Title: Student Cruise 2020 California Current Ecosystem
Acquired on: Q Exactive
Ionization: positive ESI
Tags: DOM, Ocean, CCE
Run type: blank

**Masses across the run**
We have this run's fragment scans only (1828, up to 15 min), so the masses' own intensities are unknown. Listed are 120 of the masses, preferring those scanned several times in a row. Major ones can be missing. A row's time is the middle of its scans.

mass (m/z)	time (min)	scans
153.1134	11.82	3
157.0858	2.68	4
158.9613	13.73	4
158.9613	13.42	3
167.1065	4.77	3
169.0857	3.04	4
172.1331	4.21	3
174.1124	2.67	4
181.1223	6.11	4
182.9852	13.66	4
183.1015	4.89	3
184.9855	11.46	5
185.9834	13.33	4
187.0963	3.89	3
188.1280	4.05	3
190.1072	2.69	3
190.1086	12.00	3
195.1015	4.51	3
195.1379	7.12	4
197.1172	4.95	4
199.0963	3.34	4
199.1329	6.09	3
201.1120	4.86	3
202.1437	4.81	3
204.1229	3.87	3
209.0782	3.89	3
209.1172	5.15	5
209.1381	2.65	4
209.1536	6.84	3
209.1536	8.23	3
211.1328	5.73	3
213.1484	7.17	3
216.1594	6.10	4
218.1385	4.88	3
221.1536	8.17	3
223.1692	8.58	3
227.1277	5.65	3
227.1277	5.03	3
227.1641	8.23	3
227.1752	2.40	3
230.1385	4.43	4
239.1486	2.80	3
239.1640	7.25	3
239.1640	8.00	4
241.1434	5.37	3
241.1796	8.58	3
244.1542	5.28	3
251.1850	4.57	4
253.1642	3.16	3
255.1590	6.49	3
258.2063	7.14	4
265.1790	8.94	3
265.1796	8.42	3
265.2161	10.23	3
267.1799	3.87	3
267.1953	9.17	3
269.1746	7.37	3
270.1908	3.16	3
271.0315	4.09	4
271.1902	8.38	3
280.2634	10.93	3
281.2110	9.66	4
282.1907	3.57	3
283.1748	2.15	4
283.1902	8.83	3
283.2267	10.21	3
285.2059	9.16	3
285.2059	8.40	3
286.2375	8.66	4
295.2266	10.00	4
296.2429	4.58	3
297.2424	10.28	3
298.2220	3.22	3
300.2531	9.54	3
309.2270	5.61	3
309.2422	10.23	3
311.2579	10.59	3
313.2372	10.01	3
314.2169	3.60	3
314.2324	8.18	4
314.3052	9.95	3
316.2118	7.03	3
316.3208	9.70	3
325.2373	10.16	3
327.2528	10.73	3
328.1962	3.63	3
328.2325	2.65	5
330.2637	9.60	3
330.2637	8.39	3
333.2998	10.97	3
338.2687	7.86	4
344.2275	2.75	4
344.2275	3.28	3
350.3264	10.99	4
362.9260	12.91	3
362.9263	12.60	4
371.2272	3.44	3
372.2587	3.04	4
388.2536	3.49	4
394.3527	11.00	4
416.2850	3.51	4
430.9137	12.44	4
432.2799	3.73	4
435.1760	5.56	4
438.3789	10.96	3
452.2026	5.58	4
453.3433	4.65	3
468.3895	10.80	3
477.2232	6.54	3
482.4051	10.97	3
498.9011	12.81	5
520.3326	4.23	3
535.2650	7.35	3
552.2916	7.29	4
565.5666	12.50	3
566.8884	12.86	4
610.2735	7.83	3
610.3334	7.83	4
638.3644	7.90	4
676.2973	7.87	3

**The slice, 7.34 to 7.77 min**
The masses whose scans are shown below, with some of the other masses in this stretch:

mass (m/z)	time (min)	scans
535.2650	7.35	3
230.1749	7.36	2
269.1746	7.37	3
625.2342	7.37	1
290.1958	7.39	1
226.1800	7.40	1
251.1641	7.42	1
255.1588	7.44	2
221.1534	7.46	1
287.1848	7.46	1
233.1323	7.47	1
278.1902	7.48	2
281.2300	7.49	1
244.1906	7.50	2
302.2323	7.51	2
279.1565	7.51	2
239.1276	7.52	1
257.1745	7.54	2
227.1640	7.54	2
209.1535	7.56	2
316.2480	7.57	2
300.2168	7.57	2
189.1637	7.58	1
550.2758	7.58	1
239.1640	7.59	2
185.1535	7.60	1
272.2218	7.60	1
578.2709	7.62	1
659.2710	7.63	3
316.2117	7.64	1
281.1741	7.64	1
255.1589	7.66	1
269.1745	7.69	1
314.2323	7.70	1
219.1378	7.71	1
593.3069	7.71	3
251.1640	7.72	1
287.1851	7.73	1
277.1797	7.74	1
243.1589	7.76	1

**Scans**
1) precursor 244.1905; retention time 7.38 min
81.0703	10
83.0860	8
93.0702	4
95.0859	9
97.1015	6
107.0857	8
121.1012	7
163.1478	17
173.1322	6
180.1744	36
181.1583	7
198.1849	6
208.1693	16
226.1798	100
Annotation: Ion C13H26NO3+, likely [M+H]+ of C13H25NO3; structure open. Likely class: Fatty Acyls.
Chance of each structure for C13H25NO3 [M+H]+: 13-amino-13-oxotridecanoic acid, NC(=O)CCCCCCCCCCCC(=O)O (in silico) (21%); other (79%)
Peaks: 226.1798 = C13H24NO2+ (loss of H2O); 208.1693 = C13H22NO+ (loss of 2 H2O); 198.1849 = C12H24NO+ (loss of CH2O2); 181.1583 = C12H21O+ (loss of CH5NO2); 180.1744 = C12H22N+ (loss of CH2O2 + H2O); 173.1322 = C13H17+; 163.1478 = C12H19+; 107.0857 = C8H11+; 97.1015 = C7H13+ (loss of C6H13NO3); 95.0859 = C7H11+ (loss of C6H15NO3); 93.0702 = C7H9+; 83.0860 = C6H11+ (loss of C7H15NO3); 81.0703 = C6H9+ (loss of C7H17NO3)

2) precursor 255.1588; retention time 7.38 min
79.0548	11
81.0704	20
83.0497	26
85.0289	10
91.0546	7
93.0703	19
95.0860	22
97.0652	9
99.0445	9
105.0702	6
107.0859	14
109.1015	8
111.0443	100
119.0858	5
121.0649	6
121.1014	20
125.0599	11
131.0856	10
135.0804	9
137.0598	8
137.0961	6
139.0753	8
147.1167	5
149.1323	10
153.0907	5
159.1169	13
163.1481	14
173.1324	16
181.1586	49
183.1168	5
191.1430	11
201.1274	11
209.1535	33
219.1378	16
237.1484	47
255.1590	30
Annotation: Ion formula C14H23O4+; adduct and structure open.
Peaks: 255.1590 = precursor; 237.1484 = C14H21O3+ (loss of H2O); 219.1378 = C14H19O2+ (loss of 2 H2O); 209.1535 = C13H21O2+ (loss of CH2O2); 201.1274 = C14H17O+ (loss of 3 H2O); 191.1430 = C13H19O+ (loss of CH2O2 + H2O); 183.1168 = C14H15+; 181.1586 = C12H21O+ (loss of C2H2O3); 173.1324 = C13H17+; 163.1481 = C12H19+ (loss of C2H4O4); 159.1169 = C12H15+; 153.0907 = C9H13O2+ (loss of C5H10O2); 149.1323 = C11H17+ (loss of C3H6O4); 147.1167 = C11H15+ (loss of C3H8O4); 139.0753 = C8H11O2+ (loss of C6H12O2); 137.0961 = C9H13O+ (loss of C5H10O3); 137.0598 = C8H9O2+ (loss of C6H14O2); 135.0804 = C9H11O+ (loss of C5H12O3); 131.0856 = C10H11+; 125.0599 = C7H9O2+ (loss of C7H14O2); 121.0649 = C8H9O+ (loss of C6H14O3); 119.0858 = C9H11+ (loss of C5H12O4); 111.0443 = C6H7O2+ (loss of C8H16O2); 109.1015 = C8H13+ (loss of C6H10O4); 107.0859 = C8H11+ (loss of C6H12O4); 105.0702 = C8H9+ (loss of C6H14O4); 99.0445 = C5H7O2+ (loss of C9H16O2); 97.0652 = C6H9O+ (loss of C8H14O3); 95.0860 = C7H11+ (loss of C7H12O4); 93.0703 = C7H9+ (loss of C7H14O4); 91.0546 = C7H7+ (loss of C7H16O4); 85.0289 = C4H5O2+ (loss of C10H18O2); 83.0497 = C5H7O+ (loss of C9H16O3); 81.0704 = C6H9+ (loss of C8H14O4); 79.0548 = C6H7+ (loss of C8H16O4)

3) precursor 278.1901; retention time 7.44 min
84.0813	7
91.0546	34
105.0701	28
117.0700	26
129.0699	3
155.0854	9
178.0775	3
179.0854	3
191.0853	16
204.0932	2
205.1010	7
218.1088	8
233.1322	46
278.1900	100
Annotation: Ion formula C20H24N+; adduct and structure open. Likely class: Dibenzocycloheptenes.
Peaks: 278.1900 = precursor; 233.1322 = C18H17+ (loss of C2H7N); 218.1088 = C17H14+•; 205.1010 = C16H13+ (loss of C4H11N); 191.0853 = C15H11+ (loss of C5H13N); 179.0854 = C14H11+ (loss of C6H13N); 155.0854 = C12H11+ (loss of C8H13N); 129.0699 = C10H9+ (loss of C10H15N); 117.0700 = C9H9+ (loss of C11H15N); 105.0701 = C8H9+ (loss of C12H15N); 91.0546 = C7H7+ (loss of C13H17N); 84.0813 = C5H10N+ (loss of C15H14)

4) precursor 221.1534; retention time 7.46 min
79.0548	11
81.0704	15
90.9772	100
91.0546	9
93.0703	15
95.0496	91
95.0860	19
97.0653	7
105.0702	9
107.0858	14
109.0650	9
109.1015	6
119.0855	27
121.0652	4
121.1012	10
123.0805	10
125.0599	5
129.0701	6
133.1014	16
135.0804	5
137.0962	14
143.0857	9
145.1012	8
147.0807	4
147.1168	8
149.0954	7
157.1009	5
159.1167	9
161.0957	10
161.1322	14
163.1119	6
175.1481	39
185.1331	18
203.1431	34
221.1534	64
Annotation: Ion formula C14H21O2+; adduct and structure open. May be an in-source fragment.
Peaks: 221.1534 = precursor; 203.1431 = C14H19O+ (loss of H2O); 185.1331 = C14H17+ (loss of 2 H2O); 175.1481 = C13H19+ (loss of CH2O2); 163.1119 = C11H15O+ (loss of C3H6O); 161.1322 = C12H17+ (loss of C2H4O2); 161.0957 = C11H13O+ (loss of C3H8O); 159.1167 = C12H15+ (loss of C2H6O2); 157.1009 = C12H13+; 147.1168 = C11H15+ (loss of C3H6O2); 147.0807 = C10H11O+ (loss of C4H10O); 145.1012 = C11H13+ (loss of C3H8O2); 143.0857 = C11H11+; 137.0962 = C9H13O+ (loss of C5H8O); 135.0804 = C9H11O+ (loss of C5H10O); 133.1014 = C10H13+ (loss of C4H8O2); 125.0599 = C7H9O2+ (loss of C7H12); 123.0805 = C8H11O+ (loss of C6H10O); 121.0652 = C8H9O+ (loss of C6H12O); 119.0855 = C9H11+ (loss of C5H10O2); 109.1015 = C8H13+ (loss of C6H8O2); 109.0650 = C7H9O+ (loss of C7H12O); 107.0858 = C8H11+ (loss of C6H10O2); 105.0702 = C8H9+ (loss of C6H12O2); 97.0653 = C6H9O+ (loss of C8H12O); 95.0860 = C7H11+ (loss of C7H10O2); 95.0496 = C6H7O+ (loss of C8H14O); 93.0703 = C7H9+ (loss of C7H12O2); 91.0546 = C7H7+ (loss of C7H14O2); 81.0704 = C6H9+ (loss of C8H12O2); 79.0548 = C6H7+ (loss of C8H14O2)

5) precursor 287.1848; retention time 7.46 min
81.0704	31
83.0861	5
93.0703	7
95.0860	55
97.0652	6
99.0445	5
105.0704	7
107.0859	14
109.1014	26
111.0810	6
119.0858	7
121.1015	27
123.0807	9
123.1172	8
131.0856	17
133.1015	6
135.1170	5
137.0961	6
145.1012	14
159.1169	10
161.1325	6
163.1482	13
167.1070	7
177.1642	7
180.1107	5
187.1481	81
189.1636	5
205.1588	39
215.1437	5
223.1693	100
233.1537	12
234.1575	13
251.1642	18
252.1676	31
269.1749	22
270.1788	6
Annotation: Ion C15H27O5+, likely [M+H]+ of C15H26O5; structure open.
Peaks: 269.1749 = C15H25O4+ (loss of H2O); 251.1642 = C15H23O3+ (loss of 2 H2O); 233.1537 = C15H21O2+ (loss of 3 H2O); 223.1693 = C14H23O2+ (loss of CH2O2 + H2O); 215.1437 = C15H19O+; 205.1588 = C14H21O+; 189.1636 = C14H21+; 187.1481 = C14H19+; 177.1642 = C13H21+ (loss of C2H6O5); 167.1070 = C10H15O2+ (loss of C5H12O3); 163.1482 = C12H19+ (loss of C3H8O5); 161.1325 = C12H17+; 159.1169 = C12H15+; 145.1012 = C11H13+; 137.0961 = C9H13O+ (loss of C6H14O4); 135.1170 = C10H15+ (loss of C5H12O5); 133.1015 = C10H13+; 131.0856 = C10H11+; 123.1172 = C9H15+ (loss of C6H12O5); 123.0807 = C8H11O+ (loss of C7H16O4); 119.0858 = C9H11+; 111.0810 = C7H11O+ (loss of C8H16O4); 109.1014 = C8H13+ (loss of C7H14O5); 107.0859 = C8H11+ (loss of C7H16O5); 105.0704 = C8H9+; 99.0445 = C5H7O2+ (loss of C10H20O3); 97.0652 = C6H9O+ (loss of C9H18O4); 95.0860 = C7H11+ (loss of C8H16O5); 93.0703 = C7H9+ (loss of C8H18O5); 83.0861 = C6H11+; 81.0704 = C6H9+

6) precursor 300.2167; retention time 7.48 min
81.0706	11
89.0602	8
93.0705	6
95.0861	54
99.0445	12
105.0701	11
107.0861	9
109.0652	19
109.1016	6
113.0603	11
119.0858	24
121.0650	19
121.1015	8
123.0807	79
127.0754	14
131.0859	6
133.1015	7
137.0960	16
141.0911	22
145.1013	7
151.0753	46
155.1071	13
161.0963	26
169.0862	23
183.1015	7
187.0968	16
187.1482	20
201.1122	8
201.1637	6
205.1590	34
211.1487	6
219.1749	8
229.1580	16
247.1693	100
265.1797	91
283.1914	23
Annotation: Ion formula C16H30NO4+; adduct and structure open.
Peaks: 283.1914 = C16H27O4+ (loss of NH3); 265.1797 = C16H25O3+ (loss of H2O + NH3); 247.1693 = C16H23O2+ (loss of 2 H2O + NH3); 219.1749 = C15H23O+; 211.1487 = C16H19+; 205.1590 = C14H21O+; 201.1637 = C15H21+; 201.1122 = C10H17O4+ (loss of C6H13N); 187.1482 = C14H19+; 187.0968 = C9H15O4+ (loss of C7H15N); 183.1015 = C10H15O3+ (loss of C6H15NO); 169.0862 = C9H13O3+ (loss of C7H17NO); 161.0963 = C11H13O+; 155.1071 = C9H15O2+ (loss of C7H15NO2); 151.0753 = C9H11O2+; 145.1013 = C11H13+; 141.0911 = C8H13O2+ (loss of C8H17NO2); 137.0960 = C9H13O+ (loss of C7H17NO3); 133.1015 = C10H13+; 131.0859 = C10H11+; 127.0754 = C7H11O2+ (loss of C9H19NO2); 123.0807 = C8H11O+ (loss of C8H19NO3); 121.0650 = C8H9O+; 119.0858 = C9H11+; 113.0603 = C6H9O2+ (loss of C10H21NO2); 109.1016 = C8H13+ (loss of C8H17NO4); 109.0652 = C7H9O+ (loss of C9H21NO3); 107.0861 = C8H11+ (loss of C8H19NO4); 105.0701 = C8H9+; 99.0445 = C5H7O2+; 95.0861 = C7H11+; 93.0705 = C7H9+; 81.0706 = C6H9+

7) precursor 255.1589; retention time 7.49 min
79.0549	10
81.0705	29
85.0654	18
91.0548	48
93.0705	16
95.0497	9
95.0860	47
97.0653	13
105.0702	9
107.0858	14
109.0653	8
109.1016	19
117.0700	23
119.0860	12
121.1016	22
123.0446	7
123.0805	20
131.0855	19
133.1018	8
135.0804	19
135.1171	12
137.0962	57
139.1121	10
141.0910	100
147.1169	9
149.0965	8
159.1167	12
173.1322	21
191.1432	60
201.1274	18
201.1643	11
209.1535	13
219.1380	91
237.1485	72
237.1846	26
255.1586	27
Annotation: Ion C14H23O4+, likely [M+H]+ of C14H22O4; structure open.
Peaks: 255.1586 = precursor; 237.1485 = C14H21O3+ (loss of H2O); 219.1380 = C14H19O2+ (loss of 2 H2O); 209.1535 = C13H21O2+ (loss of CH2O2); 201.1274 = C14H17O+ (loss of 3 H2O); 191.1432 = C13H19O+ (loss of CH2O2 + H2O); 173.1322 = C13H17+; 159.1167 = C12H15+; 149.0965 = C10H13O+ (loss of C4H10O3); 147.1169 = C11H15+ (loss of C3H8O4); 141.0910 = C8H13O2+ (loss of C6H10O2); 139.1121 = C9H15O+ (loss of C5H8O3); 137.0962 = C9H13O+ (loss of C5H10O3); 135.1171 = C10H15+ (loss of C4H8O4); 135.0804 = C9H11O+ (loss of C5H12O3); 133.1018 = C10H13+ (loss of C4H10O4); 131.0855 = C10H11+; 123.0805 = C8H11O+ (loss of C6H12O3); 123.0446 = C7H7O2+ (loss of C7H16O2); 119.0860 = C9H11+ (loss of C5H12O4); 117.0700 = C9H9+; 109.1016 = C8H13+ (loss of C6H10O4); 109.0653 = C7H9O+ (loss of C7H14O3); 107.0858 = C8H11+ (loss of C6H12O4); 105.0702 = C8H9+ (loss of C6H14O4); 97.0653 = C6H9O+ (loss of C8H14O3); 95.0860 = C7H11+ (loss of C7H12O4); 95.0497 = C6H7O+ (loss of C8H16O3); 93.0705 = C7H9+ (loss of C7H14O4); 91.0548 = C7H7+ (loss of C7H16O4); 85.0654 = C5H9O+ (loss of C9H14O3); 81.0705 = C6H9+ (loss of C8H14O4); 79.0549 = C6H7+ (loss of C8H16O4)

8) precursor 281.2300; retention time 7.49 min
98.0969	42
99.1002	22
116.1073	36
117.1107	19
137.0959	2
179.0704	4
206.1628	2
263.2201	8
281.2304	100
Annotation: Losses from the precursor: H2O to 263.2201. Small ions: 116.1073 C6H14NO+, 98.0969 C6H12N+.

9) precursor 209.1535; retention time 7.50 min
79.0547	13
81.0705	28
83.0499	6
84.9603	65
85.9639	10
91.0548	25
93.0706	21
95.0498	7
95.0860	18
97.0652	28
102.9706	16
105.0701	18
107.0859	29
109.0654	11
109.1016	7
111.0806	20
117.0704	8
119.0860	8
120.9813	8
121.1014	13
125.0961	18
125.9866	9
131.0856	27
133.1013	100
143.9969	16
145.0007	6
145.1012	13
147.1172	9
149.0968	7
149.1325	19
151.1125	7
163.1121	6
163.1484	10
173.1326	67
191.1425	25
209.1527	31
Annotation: Ion formula C13H21O2+; adduct and structure open.
Peaks: 209.1527 = precursor; 173.1326 = C13H17+ (loss of 2 H2O); 163.1484 = C12H19+ (loss of CH2O2); 163.1121 = C11H15O+ (loss of C2H6O); 151.1125 = C10H15O+ (loss of C3H6O); 149.1325 = C11H17+ (loss of C2H4O2); 149.0968 = C10H13O+ (loss of C3H8O); 147.1172 = C11H15+ (loss of C2H6O2); 145.1012 = C11H13+; 133.1013 = C10H13+ (loss of C3H8O2); 131.0856 = C10H11+; 125.0961 = C8H13O+ (loss of C5H8O); 119.0860 = C9H11+ (loss of C4H10O2); 111.0806 = C7H11O+ (loss of C6H10O); 109.1016 = C8H13+ (loss of C5H8O2); 109.0654 = C7H9O+ (loss of C6H12O); 107.0859 = C8H11+ (loss of C5H10O2); 105.0701 = C8H9+ (loss of C5H12O2); 97.0652 = C6H9O+ (loss of C7H12O); 95.0860 = C7H11+ (loss of C6H10O2); 95.0498 = C6H7O+ (loss of C7H14O); 93.0706 = C7H9+ (loss of C6H12O2); 91.0548 = C7H7+ (loss of C6H14O2); 83.0499 = C5H7O+ (loss of C8H14O); 81.0705 = C6H9+ (loss of C7H12O2); 79.0547 = C6H7+ (loss of C7H14O2)

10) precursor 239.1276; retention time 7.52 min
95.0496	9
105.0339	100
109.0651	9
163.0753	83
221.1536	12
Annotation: Ion C13H19O4+, likely [M+H]+ of C13H18O4; structure open. Likely class: Benzene and substituted derivatives.
Peaks: 163.0753 = C10H11O2+ (loss of C3H8O2); 109.0651 = C7H9O+ (loss of C6H10O3); 105.0339 = C7H5O+ (loss of C6H14O3); 95.0496 = C6H7O+ (loss of C7H12O3)

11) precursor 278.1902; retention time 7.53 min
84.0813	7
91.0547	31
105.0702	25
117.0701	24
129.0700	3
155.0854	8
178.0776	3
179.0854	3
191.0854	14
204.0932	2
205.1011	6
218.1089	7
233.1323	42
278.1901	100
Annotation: Ion formula C20H24N+; adduct and structure open. Likely class: Dibenzocycloheptenes.
Peaks: 278.1901 = precursor; 233.1323 = C18H17+ (loss of C2H7N); 218.1089 = C17H14+•; 205.1011 = C16H13+ (loss of C4H11N); 191.0854 = C15H11+ (loss of C5H13N); 179.0854 = C14H11+ (loss of C6H13N); 155.0854 = C12H11+ (loss of C8H13N); 129.0700 = C10H9+ (loss of C10H15N); 117.0701 = C9H9+ (loss of C11H15N); 105.0702 = C8H9+ (loss of C12H15N); 91.0547 = C7H7+ (loss of C13H17N); 84.0813 = C5H10N+ (loss of C15H14)

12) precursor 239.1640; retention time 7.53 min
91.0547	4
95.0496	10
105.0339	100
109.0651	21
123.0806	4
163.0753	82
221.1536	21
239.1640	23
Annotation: Ion formula C14H23O3+; adduct and structure open.
Peaks: 239.1640 = precursor; 221.1536 = C14H21O2+ (loss of H2O); 123.0806 = C8H11O+ (loss of C6H12O2); 109.0651 = C7H9O+ (loss of C7H14O2); 105.0339 = C7H5O+; 95.0496 = C6H7O+ (loss of C8H16O2); 91.0547 = C7H7+ (loss of C7H16O3)

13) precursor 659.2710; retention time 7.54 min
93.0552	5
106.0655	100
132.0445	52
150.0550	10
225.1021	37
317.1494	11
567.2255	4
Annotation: Ion C35H39N4O9+, likely [M+H]+ of C35H38N4O9; structure open. Likely class: Benzene and substituted derivatives.
Chance of each structure for C35H38N4O9 [M+H]+: O=C(Nc1ccc(Cc2ccc(NC(=O)OCC(O)CO)cc2)cc1)Nc1ccc(Cc2ccc(NC(=O)OCC(O)CO)cc2)cc1 (in silico) (20%); other (80%)
Peaks: 567.2255 = C32H31N4O6+ (loss of C3H8O3); 225.1021 = C14H13N2O+; 150.0550 = C8H8NO2+; 132.0445 = C8H6NO+; 106.0655 = C7H8N+; 93.0552 = C3H9O3+

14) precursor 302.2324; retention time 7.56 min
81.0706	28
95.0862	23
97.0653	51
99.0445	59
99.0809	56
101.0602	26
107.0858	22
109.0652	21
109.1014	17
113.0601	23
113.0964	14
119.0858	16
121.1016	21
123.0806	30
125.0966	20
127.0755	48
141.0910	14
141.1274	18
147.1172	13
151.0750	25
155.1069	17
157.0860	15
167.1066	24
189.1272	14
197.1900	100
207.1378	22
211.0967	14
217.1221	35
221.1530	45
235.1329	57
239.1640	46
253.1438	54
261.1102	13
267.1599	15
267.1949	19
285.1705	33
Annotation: Ion C16H32NO4+, likely [M+NH4]+ of C16H28O4; structure open.
Peaks: 239.1640 = C14H23O3+; 207.1378 = C13H19O2+; 197.1900 = C13H25O+ (loss of C3H7NO3); 189.1272 = C13H17O+; 157.0860 = C8H13O3+ (loss of C8H19NO); 155.1069 = C9H15O2+ (loss of C7H17NO2); 151.0750 = C9H11O2+; 147.1172 = C11H15+; 141.1274 = C9H17O+ (loss of C7H15NO3); 141.0910 = C8H13O2+ (loss of C8H19NO2); 127.0755 = C7H11O2+ (loss of C9H21NO2); 125.0966 = C8H13O+ (loss of C8H19NO3); 123.0806 = C8H11O+; 119.0858 = C9H11+; 113.0964 = C7H13O+ (loss of C9H19NO3); 113.0601 = C6H9O2+ (loss of C10H23NO2); 109.1014 = C8H13+ (loss of C8H19NO4); 109.0652 = C7H9O+; 107.0858 = C8H11+; 101.0602 = C5H9O2+; 99.0809 = C6H11O+; 99.0445 = C5H7O2+; 97.0653 = C6H9O+; 95.0862 = C7H11+; 81.0706 = C6H9+

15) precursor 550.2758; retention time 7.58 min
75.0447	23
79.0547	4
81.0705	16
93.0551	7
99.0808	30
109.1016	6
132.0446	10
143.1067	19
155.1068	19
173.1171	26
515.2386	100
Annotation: Small ions: 155.1068 C9H15O2+, 143.1067 C8H15O2+, 109.1016 C8H13+, 99.0808 C6H11O+, 93.0551 C3H9O3+, 81.0705 C6H9+, 75.0447 C3H7O2+. Ranked ion formulas (unconfirmed): C27H40N3O9+, score 0.34.

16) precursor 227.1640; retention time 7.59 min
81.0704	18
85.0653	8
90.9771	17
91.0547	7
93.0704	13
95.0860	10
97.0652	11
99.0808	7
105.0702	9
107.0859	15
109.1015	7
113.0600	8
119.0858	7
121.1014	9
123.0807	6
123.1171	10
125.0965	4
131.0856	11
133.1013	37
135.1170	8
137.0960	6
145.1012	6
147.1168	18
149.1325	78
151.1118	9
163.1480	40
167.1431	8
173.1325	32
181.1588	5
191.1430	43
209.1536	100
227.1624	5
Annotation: This mass peaks at the same time as that of scan 1, and together they fit one molecule, C13H25NO3, as [M+H]+ there and [M+H-NH3]+ here. So this ion is probably C13H23O3+.
Peaks: 227.1624 = precursor; 209.1536 = C13H21O2+ (loss of H2O); 191.1430 = C13H19O+ (loss of 2 H2O); 181.1588 = C12H21O+ (loss of CH2O2); 173.1325 = C13H17+ (loss of 3 H2O); 167.1431 = C11H19O+ (loss of C2H4O2); 163.1480 = C12H19+ (loss of CH2O2 + H2O); 151.1118 = C10H15O+ (loss of C3H8O2); 149.1325 = C11H17+ (loss of C2H6O3); 147.1168 = C11H15+; 145.1012 = C11H13+; 137.0960 = C9H13O+ (loss of C4H10O2); 135.1170 = C10H15+ (loss of C3H8O3); 133.1013 = C10H13+; 131.0856 = C10H11+; 125.0965 = C8H13O+ (loss of C5H10O2); 123.1171 = C9H15+ (loss of C4H8O3); 123.0807 = C8H11O+ (loss of C5H12O2); 119.0858 = C9H11+; 113.0600 = C6H9O2+ (loss of C7H14O); 109.1015 = C8H13+ (loss of C5H10O3); 107.0859 = C8H11+ (loss of C5H12O3); 105.0702 = C8H9+; 99.0808 = C6H11O+ (loss of C7H12O2); 97.0652 = C6H9O+ (loss of C7H14O2); 95.0860 = C7H11+ (loss of C6H12O3); 93.0704 = C7H9+ (loss of C6H14O3); 91.0547 = C7H7+; 85.0653 = C5H9O+ (loss of C8H14O2); 81.0704 = C6H9+ (loss of C7H14O3)

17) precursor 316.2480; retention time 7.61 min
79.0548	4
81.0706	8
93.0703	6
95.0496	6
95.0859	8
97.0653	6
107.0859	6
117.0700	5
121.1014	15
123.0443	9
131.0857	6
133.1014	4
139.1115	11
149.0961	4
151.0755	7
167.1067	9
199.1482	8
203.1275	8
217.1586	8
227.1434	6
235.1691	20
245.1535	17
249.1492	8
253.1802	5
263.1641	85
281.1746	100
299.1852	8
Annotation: Ion formula probably C17H34NO4+. This scan alone may not settle the call. Some main peaks are unassigned, so the spectrum may be mixed.

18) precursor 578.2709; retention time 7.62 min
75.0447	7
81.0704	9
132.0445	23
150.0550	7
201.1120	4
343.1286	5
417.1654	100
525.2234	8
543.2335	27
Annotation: Small ions: 150.0550 C8H8NO2+, 132.0445 C8H6NO+, 81.0704 C6H9+, 75.0447 C3H7O2+.

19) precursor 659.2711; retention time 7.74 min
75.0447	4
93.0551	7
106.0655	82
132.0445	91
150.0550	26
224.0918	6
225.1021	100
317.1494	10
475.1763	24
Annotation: Ion C35H39N4O9+, likely [M+H]+ of C35H38N4O9; structure open. Likely class: Benzene and substituted derivatives.
Chance of each structure for C35H38N4O9 [M+H]+: O=C(Nc1ccc(Cc2ccc(NC(=O)OCC(O)CO)cc2)cc1)Nc1ccc(Cc2ccc(NC(=O)OCC(O)CO)cc2)cc1 (in silico) (20%); other (80%)
Peaks: 475.1763 = C28H27O7+ (loss of C7H12N4O2); 317.1494 = C17H21N2O4+; 225.1021 = C14H13N2O+; 224.0918 = C11H14NO4+; 150.0550 = C8H8NO2+; 132.0445 = C8H6NO+; 106.0655 = C7H8N+; 93.0551 = C3H9O3+; 75.0447 = C3H7O2+

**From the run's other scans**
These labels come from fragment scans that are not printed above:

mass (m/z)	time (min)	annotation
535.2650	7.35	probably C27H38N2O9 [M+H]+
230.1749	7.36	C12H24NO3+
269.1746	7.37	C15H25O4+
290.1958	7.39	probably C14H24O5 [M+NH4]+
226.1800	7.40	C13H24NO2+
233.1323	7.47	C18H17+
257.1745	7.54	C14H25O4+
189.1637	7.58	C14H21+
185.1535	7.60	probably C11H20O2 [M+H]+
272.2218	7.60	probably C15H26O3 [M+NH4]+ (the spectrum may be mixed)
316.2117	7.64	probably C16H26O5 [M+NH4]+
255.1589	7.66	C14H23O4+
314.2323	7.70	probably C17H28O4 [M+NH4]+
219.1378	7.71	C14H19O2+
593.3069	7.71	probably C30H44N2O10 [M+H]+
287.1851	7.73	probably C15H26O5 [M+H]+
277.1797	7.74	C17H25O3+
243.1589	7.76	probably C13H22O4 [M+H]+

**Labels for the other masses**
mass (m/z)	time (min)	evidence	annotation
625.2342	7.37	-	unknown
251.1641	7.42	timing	probably [M+H-2H2O]+ of the molecule that gives 287.1848 (C15H26O5)
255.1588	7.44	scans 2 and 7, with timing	probably [M+H-H2O]+ of the molecule that gives 290.1958 (C14H24O5)
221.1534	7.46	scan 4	C14H21O2+
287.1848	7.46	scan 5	probably C15H26O5 [M+H]+
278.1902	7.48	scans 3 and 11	C20H24N+
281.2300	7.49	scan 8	unknown
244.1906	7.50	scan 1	probably C13H25NO3 [M+H]+
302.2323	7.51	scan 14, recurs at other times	probably C16H28O4 [M+NH4]+ (perhaps background, or a peak's tail)
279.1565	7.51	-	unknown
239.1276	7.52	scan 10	probably C13H18O4 [M+H]+
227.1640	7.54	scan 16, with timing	probably [M+H-NH3]+ of the molecule that gives 244.1906 (C13H25NO3)
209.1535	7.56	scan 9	C13H21O2+
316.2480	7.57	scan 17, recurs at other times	tentatively C17H34NO4+ (the spectrum may be mixed) (perhaps background, or a peak's tail)
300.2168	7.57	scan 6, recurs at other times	C16H30NO4+ (perhaps background, or a peak's tail)
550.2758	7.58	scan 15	unknown
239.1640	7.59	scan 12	C14H23O3+
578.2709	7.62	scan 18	unknown
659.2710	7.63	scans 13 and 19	probably C35H38N4O9 [M+H]+
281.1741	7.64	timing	probably [M+H-H2O]+ of the molecule that gives 316.2117 (C16H26O5)
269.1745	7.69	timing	probably [M+H-H2O]+ of the molecule that gives 287.1851 (C15H26O5)
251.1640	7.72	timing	probably [M+H-2H2O]+ of the molecule that gives 287.1851 (C15H26O5)

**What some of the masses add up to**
- At 7.39 min, 2 masses probably come from one molecule, C14H24O5: 290.1958 [M+NH4]+ and 255.1588 [M+H-H2O]+.
- At 7.46 min, 2 masses probably come from one molecule, C15H26O5: 287.1848 [M+H]+ and 251.1641 [M+H-2H2O]+.
- At 7.50 min, 2 masses probably come from one molecule, C13H25NO3: 244.1906 [M+H]+ and 227.1640 [M+H-NH3]+.
- At 7.64 min, 2 masses probably come from one molecule, C16H26O5: 316.2117 [M+NH4]+ and 281.1741 [M+H-H2O]+.
- At 7.73 min, 3 masses probably come from one molecule, C15H26O5: 287.1851 [M+H]+, 269.1745 [M+H-H2O]+ and 251.1640 [M+H-2H2O]+.